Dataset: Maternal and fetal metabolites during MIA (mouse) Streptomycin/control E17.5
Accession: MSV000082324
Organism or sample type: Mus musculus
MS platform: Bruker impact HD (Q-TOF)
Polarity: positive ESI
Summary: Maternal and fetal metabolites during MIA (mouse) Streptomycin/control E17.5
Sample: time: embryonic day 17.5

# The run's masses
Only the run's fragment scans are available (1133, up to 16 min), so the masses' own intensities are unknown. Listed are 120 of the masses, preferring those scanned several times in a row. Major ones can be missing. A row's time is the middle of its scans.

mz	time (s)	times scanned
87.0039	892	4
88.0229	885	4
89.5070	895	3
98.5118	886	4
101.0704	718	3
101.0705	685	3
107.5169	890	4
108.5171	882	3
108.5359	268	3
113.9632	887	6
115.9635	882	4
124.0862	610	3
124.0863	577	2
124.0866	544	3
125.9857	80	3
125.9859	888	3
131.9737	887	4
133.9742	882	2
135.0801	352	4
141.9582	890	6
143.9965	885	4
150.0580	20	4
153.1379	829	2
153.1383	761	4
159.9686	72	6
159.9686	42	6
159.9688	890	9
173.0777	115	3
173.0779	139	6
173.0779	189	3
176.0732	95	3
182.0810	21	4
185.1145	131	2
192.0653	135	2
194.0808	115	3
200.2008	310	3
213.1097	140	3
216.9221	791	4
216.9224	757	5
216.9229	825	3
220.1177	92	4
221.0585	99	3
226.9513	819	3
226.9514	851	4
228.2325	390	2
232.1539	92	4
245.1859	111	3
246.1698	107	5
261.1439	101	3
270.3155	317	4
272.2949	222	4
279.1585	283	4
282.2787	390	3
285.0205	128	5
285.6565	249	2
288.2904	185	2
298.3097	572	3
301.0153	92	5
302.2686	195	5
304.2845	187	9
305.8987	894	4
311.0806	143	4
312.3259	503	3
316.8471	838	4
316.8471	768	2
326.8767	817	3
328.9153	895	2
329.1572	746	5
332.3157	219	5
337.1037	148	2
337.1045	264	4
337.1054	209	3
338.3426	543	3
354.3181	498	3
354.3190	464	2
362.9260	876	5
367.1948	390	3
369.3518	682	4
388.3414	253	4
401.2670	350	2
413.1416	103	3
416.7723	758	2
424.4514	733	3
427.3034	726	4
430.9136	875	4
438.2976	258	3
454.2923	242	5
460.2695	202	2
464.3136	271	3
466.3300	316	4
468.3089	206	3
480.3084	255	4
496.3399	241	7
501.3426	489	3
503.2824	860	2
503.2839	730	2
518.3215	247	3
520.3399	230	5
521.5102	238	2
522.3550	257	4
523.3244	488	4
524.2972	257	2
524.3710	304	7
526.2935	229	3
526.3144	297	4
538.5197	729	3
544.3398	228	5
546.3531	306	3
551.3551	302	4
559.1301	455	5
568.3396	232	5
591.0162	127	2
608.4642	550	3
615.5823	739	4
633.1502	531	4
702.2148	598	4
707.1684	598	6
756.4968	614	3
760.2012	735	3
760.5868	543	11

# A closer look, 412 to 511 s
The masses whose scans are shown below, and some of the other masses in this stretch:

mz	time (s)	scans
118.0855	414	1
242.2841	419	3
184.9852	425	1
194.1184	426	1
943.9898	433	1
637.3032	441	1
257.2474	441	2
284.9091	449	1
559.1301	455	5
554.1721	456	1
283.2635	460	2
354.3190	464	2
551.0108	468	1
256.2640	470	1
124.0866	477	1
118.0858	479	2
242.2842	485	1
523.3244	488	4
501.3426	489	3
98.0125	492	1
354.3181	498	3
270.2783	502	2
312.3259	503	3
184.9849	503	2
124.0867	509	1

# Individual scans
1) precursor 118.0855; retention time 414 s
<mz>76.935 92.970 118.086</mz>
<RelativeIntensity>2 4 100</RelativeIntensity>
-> Composition C5H12NO2+; not identified further. This scan alone may not settle the call.

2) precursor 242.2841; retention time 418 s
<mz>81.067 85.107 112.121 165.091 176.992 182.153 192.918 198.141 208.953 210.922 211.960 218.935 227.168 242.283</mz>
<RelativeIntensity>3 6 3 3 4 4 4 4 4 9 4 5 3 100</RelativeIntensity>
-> Best ion formula, uncertain: C16H36N+.

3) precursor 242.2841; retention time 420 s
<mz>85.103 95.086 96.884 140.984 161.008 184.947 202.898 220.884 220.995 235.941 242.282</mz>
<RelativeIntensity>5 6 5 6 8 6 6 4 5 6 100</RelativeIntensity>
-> Best ion formula, uncertain: C16H36N+.

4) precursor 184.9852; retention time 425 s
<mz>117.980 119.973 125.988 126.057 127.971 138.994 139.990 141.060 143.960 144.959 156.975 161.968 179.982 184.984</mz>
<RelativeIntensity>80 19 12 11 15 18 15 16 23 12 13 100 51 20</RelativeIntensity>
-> Likely inorganic or metal-containing ion.

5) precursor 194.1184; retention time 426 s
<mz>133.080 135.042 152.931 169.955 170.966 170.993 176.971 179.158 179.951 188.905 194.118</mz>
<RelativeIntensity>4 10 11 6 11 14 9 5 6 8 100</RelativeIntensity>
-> Best ion formula, uncertain: C11H16NO2+. This scan alone may not settle the call.

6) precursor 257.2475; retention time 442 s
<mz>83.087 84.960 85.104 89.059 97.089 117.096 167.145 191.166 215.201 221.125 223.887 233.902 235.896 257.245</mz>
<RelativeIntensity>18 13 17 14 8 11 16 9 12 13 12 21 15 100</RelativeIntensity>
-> Best ion formula, uncertain: C16H33O2+. Much of the strong signal is not assigned to this ion.

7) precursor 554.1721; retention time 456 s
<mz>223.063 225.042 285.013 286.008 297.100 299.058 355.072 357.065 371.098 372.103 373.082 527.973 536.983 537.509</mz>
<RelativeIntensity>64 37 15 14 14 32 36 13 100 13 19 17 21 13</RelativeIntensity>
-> Likely siloxane background ion.

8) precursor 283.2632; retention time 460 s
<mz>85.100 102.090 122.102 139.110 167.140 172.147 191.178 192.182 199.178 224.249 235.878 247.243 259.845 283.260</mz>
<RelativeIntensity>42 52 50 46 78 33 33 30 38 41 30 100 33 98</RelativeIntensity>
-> Composition C18H35O2+; not identified further. Much of the strong signal is not assigned to this ion.

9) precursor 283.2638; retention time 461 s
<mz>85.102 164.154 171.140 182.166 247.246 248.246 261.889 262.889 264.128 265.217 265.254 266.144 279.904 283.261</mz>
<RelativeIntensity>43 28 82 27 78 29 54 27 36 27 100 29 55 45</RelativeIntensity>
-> Composition C18H35O2+; not identified further. Much of the strong signal is not assigned to this ion.

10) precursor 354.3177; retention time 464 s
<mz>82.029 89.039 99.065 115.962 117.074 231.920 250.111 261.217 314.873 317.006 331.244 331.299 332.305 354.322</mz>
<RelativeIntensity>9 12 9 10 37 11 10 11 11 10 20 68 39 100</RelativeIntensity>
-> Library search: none. No formula scored well.

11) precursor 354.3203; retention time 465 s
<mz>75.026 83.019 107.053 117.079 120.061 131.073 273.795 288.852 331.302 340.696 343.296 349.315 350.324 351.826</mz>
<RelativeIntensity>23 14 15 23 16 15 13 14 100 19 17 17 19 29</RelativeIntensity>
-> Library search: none. No formula scored well.

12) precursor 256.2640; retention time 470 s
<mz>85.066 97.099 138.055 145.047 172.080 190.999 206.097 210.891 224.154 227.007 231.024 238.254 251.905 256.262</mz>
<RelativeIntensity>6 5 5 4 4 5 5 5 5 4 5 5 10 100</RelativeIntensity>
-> Best ion formula, uncertain: C16H34NO+.

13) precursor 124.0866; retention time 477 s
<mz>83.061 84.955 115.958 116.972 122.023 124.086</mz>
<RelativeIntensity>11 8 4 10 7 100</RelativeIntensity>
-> Best ion formula, uncertain: C6H10N3+.

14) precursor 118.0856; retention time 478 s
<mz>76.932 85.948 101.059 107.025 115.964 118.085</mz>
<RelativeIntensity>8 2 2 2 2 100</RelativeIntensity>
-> Best ion formula, uncertain: C5H12NO2+.

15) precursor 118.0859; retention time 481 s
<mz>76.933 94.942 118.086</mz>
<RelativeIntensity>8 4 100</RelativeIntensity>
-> Best ion formula, uncertain: C5H12NO2+. This scan alone may not settle the call.

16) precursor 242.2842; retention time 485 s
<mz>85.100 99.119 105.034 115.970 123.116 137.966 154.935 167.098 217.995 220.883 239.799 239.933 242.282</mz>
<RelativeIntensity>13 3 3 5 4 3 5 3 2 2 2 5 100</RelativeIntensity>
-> Composition C16H36N+; not identified further.

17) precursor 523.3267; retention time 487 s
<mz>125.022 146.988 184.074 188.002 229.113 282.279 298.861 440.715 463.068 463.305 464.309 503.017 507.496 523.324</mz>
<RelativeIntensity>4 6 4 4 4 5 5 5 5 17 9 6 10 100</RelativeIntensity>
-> Best ion formula, uncertain: C27H48NaO8+. This ion alone may not settle the call.

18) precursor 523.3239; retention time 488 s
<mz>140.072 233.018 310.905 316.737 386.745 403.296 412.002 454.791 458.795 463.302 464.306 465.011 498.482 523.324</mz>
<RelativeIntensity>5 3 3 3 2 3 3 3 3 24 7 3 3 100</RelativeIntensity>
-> Best ion formula, uncertain: C27H48NaO8+.

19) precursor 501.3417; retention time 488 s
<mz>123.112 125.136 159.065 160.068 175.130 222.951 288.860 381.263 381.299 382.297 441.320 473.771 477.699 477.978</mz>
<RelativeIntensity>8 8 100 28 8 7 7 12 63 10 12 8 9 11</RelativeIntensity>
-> Ion C27H49O8+, likely [M+H]+ of C27H48O8; structure open.
Ranked candidates for C27H48O8 [M+H]+: 2,3-diacetyloxypropyl 12-acetyloxyoctadecanoate, CCCCCCC(CCCCCCCCCCC(=O)OCC(COC(C)=O)OC(C)=O)OC(C)=O 39%; 2,3-diacetyloxypropyl 3-acetyloxyoctadecanoate, CCCCCCCCCCCCCCCC(CC(=O)OCC(COC(C)=O)OC(C)=O)OC(C)=O 5%; CCCCCCCC(CCCCCCCCCC(=O)OCC(COC(C)=O)OC(C)=O)OC(C)=O 5%; 2,3-diacetyloxypropyl 9-acetyloxyoctadecanoate, CCCCCCCCCC(CCCCCCCC(=O)OCC(COC(C)=O)OC(C)=O)OC(C)=O 4%; 2,3-diacetyloxypropyl 10-acetyloxyoctadecanoate, CCCCCCCCC(CCCCCCCCC(=O)OCC(COC(C)=O)OC(C)=O)OC(C)=O 3%; something else 44%
Assigned peaks: 441.320: C25H45O6+; 381.299: C23H41O4+; 381.263: C22H37O5+; 159.065: C7H11O4+

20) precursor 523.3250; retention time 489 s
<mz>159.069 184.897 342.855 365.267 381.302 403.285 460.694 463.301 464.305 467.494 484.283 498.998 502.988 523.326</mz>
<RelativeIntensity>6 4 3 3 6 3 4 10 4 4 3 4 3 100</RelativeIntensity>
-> Comes out with scan 19, and together they fit one molecule, C27H48O8, as [M+H]+ there and [M+Na]+ here. That would make the ion C27H48NaO8+.

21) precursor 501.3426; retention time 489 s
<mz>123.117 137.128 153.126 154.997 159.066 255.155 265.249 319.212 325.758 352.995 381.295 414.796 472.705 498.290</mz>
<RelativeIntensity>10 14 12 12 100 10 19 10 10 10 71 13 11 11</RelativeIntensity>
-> Ion C27H49O8+, likely [M+H]+ of C27H48O8; structure open.

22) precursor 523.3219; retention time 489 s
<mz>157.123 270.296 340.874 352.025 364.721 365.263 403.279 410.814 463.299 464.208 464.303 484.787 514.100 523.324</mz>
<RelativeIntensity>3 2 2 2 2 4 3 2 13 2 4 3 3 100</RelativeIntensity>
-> Comes out with scan 19, and together they fit one molecule, C27H48O8, as [M+H]+ there and [M+Na]+ here. That would make the ion C27H48NaO8+.

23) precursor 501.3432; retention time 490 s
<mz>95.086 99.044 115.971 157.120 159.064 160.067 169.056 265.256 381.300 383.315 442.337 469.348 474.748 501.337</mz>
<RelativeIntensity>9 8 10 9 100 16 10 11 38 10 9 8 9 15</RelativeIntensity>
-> Ion C27H49O8+, likely [M+H]+ of C27H48O8; structure open. Class: Carboxylic acids and derivatives.
Ranked candidates for C27H48O8 [M+H]+: 2,3-diacetyloxypropyl 12-acetyloxyoctadecanoate, CCCCCCC(CCCCCCCCCCC(=O)OCC(COC(C)=O)OC(C)=O)OC(C)=O 39%; CCCCCCCC(CCCCCCCCCC(=O)OCC(COC(C)=O)OC(C)=O)OC(C)=O 6%; 2,3-diacetyloxypropyl 3-acetyloxyoctadecanoate, CCCCCCCCCCCCCCCC(CC(=O)OCC(COC(C)=O)OC(C)=O)OC(C)=O 4%; 1,3-diacetyloxypropan-2-yl 10-acetyloxyoctadecanoate, CCCCCCCCC(CCCCCCCCC(=O)OC(COC(C)=O)COC(C)=O)OC(C)=O 3%; something else 48%
Assigned peaks: 501.337: C27H49O8+ precursor; 383.315: C23H43O4+; 381.300: C23H41O4+; 159.064: C7H11O4+; 99.044: C5H7O2+; 95.086: C7H11+

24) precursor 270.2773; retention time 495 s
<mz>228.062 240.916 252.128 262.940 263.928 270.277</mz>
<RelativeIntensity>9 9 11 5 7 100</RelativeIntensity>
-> Best ion formula, uncertain: C17H36NO+. This scan alone may not settle the call.

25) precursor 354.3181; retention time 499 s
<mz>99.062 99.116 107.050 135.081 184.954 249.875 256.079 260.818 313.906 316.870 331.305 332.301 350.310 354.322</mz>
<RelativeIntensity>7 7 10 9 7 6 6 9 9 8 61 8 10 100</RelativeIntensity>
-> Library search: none. No formula scored well.

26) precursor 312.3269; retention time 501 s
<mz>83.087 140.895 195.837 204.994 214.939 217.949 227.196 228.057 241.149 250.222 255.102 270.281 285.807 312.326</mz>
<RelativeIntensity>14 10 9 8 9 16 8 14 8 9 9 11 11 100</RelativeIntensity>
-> Best ion formula, uncertain: C20H42NO+. This scan alone may not settle the call.

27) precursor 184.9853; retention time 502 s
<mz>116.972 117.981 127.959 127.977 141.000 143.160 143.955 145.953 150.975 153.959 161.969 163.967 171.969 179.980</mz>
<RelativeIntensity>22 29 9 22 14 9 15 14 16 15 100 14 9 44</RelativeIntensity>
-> Likely inorganic or metal-containing ion.

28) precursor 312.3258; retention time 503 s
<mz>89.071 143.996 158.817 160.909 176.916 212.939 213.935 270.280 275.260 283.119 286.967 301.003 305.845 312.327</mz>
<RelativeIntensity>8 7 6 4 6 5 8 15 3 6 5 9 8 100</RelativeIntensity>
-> Best ion formula, uncertain: C20H42NO+. This scan alone may not settle the call.

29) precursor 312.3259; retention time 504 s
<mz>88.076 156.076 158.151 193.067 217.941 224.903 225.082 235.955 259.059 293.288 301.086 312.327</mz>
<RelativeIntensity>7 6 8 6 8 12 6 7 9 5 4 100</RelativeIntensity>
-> Best ion formula, uncertain: C20H42NO+. This scan alone may not settle the call.

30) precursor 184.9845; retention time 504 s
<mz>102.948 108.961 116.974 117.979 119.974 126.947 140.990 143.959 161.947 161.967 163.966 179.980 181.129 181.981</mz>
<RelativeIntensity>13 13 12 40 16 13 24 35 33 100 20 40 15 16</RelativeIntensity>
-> Likely inorganic or metal-containing ion.

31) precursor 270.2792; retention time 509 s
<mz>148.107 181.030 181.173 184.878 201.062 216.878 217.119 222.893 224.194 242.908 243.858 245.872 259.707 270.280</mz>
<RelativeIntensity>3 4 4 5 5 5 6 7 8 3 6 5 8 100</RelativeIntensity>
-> Best ion formula, uncertain: C17H36NO+. This scan alone may not settle the call.

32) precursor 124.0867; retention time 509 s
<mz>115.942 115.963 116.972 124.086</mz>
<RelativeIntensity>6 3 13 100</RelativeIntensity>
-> Best ion formula, uncertain: C6H10N3+.

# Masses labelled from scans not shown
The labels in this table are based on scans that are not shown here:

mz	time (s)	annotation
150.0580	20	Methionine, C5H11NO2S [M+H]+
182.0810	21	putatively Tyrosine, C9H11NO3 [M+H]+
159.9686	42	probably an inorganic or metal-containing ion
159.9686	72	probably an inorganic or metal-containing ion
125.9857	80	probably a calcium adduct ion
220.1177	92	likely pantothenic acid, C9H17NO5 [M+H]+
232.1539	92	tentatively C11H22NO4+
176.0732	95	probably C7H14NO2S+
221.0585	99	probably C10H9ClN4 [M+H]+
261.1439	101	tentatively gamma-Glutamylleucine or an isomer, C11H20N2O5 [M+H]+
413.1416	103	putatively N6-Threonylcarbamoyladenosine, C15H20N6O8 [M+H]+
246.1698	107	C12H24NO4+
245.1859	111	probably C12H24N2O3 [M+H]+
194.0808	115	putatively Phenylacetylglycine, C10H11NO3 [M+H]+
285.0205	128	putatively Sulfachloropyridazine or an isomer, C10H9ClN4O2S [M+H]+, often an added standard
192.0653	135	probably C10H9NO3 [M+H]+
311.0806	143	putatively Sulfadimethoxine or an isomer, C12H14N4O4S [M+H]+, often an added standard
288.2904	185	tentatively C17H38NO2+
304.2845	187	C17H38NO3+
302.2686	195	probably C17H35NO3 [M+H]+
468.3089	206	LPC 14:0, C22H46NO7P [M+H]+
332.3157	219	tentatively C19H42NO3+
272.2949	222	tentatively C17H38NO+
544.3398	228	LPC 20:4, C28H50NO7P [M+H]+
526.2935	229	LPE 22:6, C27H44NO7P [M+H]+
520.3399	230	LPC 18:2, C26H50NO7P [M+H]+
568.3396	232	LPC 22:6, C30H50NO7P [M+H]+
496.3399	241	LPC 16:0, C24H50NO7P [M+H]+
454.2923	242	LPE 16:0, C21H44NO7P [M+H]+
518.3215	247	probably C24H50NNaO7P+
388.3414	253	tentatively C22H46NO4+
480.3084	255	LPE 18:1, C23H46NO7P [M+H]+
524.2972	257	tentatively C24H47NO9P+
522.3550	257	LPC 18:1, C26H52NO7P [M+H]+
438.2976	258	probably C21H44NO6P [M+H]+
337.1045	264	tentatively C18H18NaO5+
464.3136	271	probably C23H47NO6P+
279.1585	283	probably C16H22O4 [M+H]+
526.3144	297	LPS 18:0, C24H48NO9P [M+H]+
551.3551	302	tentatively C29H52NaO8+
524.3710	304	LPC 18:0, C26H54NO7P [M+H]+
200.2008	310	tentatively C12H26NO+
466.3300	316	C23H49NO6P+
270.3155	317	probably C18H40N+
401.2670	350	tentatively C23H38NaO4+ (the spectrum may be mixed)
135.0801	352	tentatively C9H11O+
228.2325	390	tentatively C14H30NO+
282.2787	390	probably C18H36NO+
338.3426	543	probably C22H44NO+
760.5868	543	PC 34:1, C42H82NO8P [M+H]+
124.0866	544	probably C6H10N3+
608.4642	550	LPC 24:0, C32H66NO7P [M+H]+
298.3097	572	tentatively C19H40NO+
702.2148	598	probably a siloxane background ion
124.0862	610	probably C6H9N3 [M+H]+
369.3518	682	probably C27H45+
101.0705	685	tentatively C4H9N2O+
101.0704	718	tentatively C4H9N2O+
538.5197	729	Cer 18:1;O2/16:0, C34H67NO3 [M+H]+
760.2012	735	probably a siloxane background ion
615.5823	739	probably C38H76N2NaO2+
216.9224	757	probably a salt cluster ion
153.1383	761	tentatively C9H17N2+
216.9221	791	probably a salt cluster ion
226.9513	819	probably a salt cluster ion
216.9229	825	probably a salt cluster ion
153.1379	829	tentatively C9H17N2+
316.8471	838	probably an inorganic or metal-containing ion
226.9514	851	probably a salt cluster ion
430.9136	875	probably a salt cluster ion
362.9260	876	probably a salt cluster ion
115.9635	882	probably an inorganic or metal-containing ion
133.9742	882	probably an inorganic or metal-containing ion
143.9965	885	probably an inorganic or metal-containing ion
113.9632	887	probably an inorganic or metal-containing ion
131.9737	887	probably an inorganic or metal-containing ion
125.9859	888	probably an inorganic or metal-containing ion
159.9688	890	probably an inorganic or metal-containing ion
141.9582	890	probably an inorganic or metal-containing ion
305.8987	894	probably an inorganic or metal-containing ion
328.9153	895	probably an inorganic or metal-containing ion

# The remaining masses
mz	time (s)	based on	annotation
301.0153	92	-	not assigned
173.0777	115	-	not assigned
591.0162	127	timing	probably [2M+Na]+ of the molecule that gives 285.0205 (putatively Sulfachloropyridazine or an isomer), often an added standard
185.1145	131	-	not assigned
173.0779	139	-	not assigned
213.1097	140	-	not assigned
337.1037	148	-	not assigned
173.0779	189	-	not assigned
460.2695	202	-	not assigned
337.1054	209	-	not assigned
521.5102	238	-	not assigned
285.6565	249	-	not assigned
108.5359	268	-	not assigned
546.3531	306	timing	probably [M+Na]+ of the molecule that gives 524.3710 (LPC 18:0)
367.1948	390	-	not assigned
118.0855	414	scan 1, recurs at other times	probably C5H12NO2+ (perhaps background, or a peak's tail)
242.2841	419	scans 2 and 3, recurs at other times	tentatively C16H36N+ (perhaps background, or a peak's tail)
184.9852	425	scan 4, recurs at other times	probably an inorganic or metal-containing ion (perhaps background, or a peak's tail)
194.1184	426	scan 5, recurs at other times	tentatively C11H16NO2+ (perhaps background, or a peak's tail)
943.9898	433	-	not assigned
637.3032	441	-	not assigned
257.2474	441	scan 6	tentatively C16H33O2+ (the spectrum may be mixed)
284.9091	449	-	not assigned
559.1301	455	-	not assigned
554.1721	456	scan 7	probably a siloxane background ion
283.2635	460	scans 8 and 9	probably C18H35O2+ (the spectrum may be mixed)
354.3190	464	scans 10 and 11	not assigned
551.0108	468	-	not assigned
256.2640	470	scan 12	tentatively C16H34NO+
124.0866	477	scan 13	tentatively C6H10N3+
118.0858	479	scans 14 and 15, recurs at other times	tentatively C5H12NO2+ (perhaps background, or a peak's tail)
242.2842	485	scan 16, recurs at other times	probably C16H36N+ (perhaps background, or a peak's tail)
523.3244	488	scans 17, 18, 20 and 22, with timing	probably [M+Na]+ of the molecule that gives 501.3426 (C27H48O8)
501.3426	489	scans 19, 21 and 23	probably C27H48O8 [M+H]+
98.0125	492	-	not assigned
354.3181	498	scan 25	not assigned
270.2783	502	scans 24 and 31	tentatively C17H36NO+
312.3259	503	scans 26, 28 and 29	tentatively C20H42NO+
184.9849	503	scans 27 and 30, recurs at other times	probably an inorganic or metal-containing ion (perhaps background, or a peak's tail)
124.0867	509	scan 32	tentatively C6H10N3+
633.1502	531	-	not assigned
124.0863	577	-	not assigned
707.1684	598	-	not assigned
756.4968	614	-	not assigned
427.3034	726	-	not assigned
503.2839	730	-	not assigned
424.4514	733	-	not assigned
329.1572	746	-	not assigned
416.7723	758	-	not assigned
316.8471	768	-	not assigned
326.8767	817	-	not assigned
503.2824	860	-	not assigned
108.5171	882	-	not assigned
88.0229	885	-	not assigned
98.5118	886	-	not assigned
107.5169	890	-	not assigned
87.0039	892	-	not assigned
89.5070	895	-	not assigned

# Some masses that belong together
- At 128 s, 2 masses probably come from one molecule, putatively Sulfachloropyridazine or an isomer (C10H9ClN4O2S), often an added standard: 285.0205 [M+H]+ and 591.0162 [2M+Na]+.
- At 304 s, 2 masses probably come from one molecule, LPC 18:0 (C26H54NO7P): 524.3710 [M+H]+ and 546.3531 [M+Na]+.
- At 489 s, 2 masses probably come from one molecule, C27H48O8: 501.3426 [M+H]+ and 523.3244 [M+Na]+.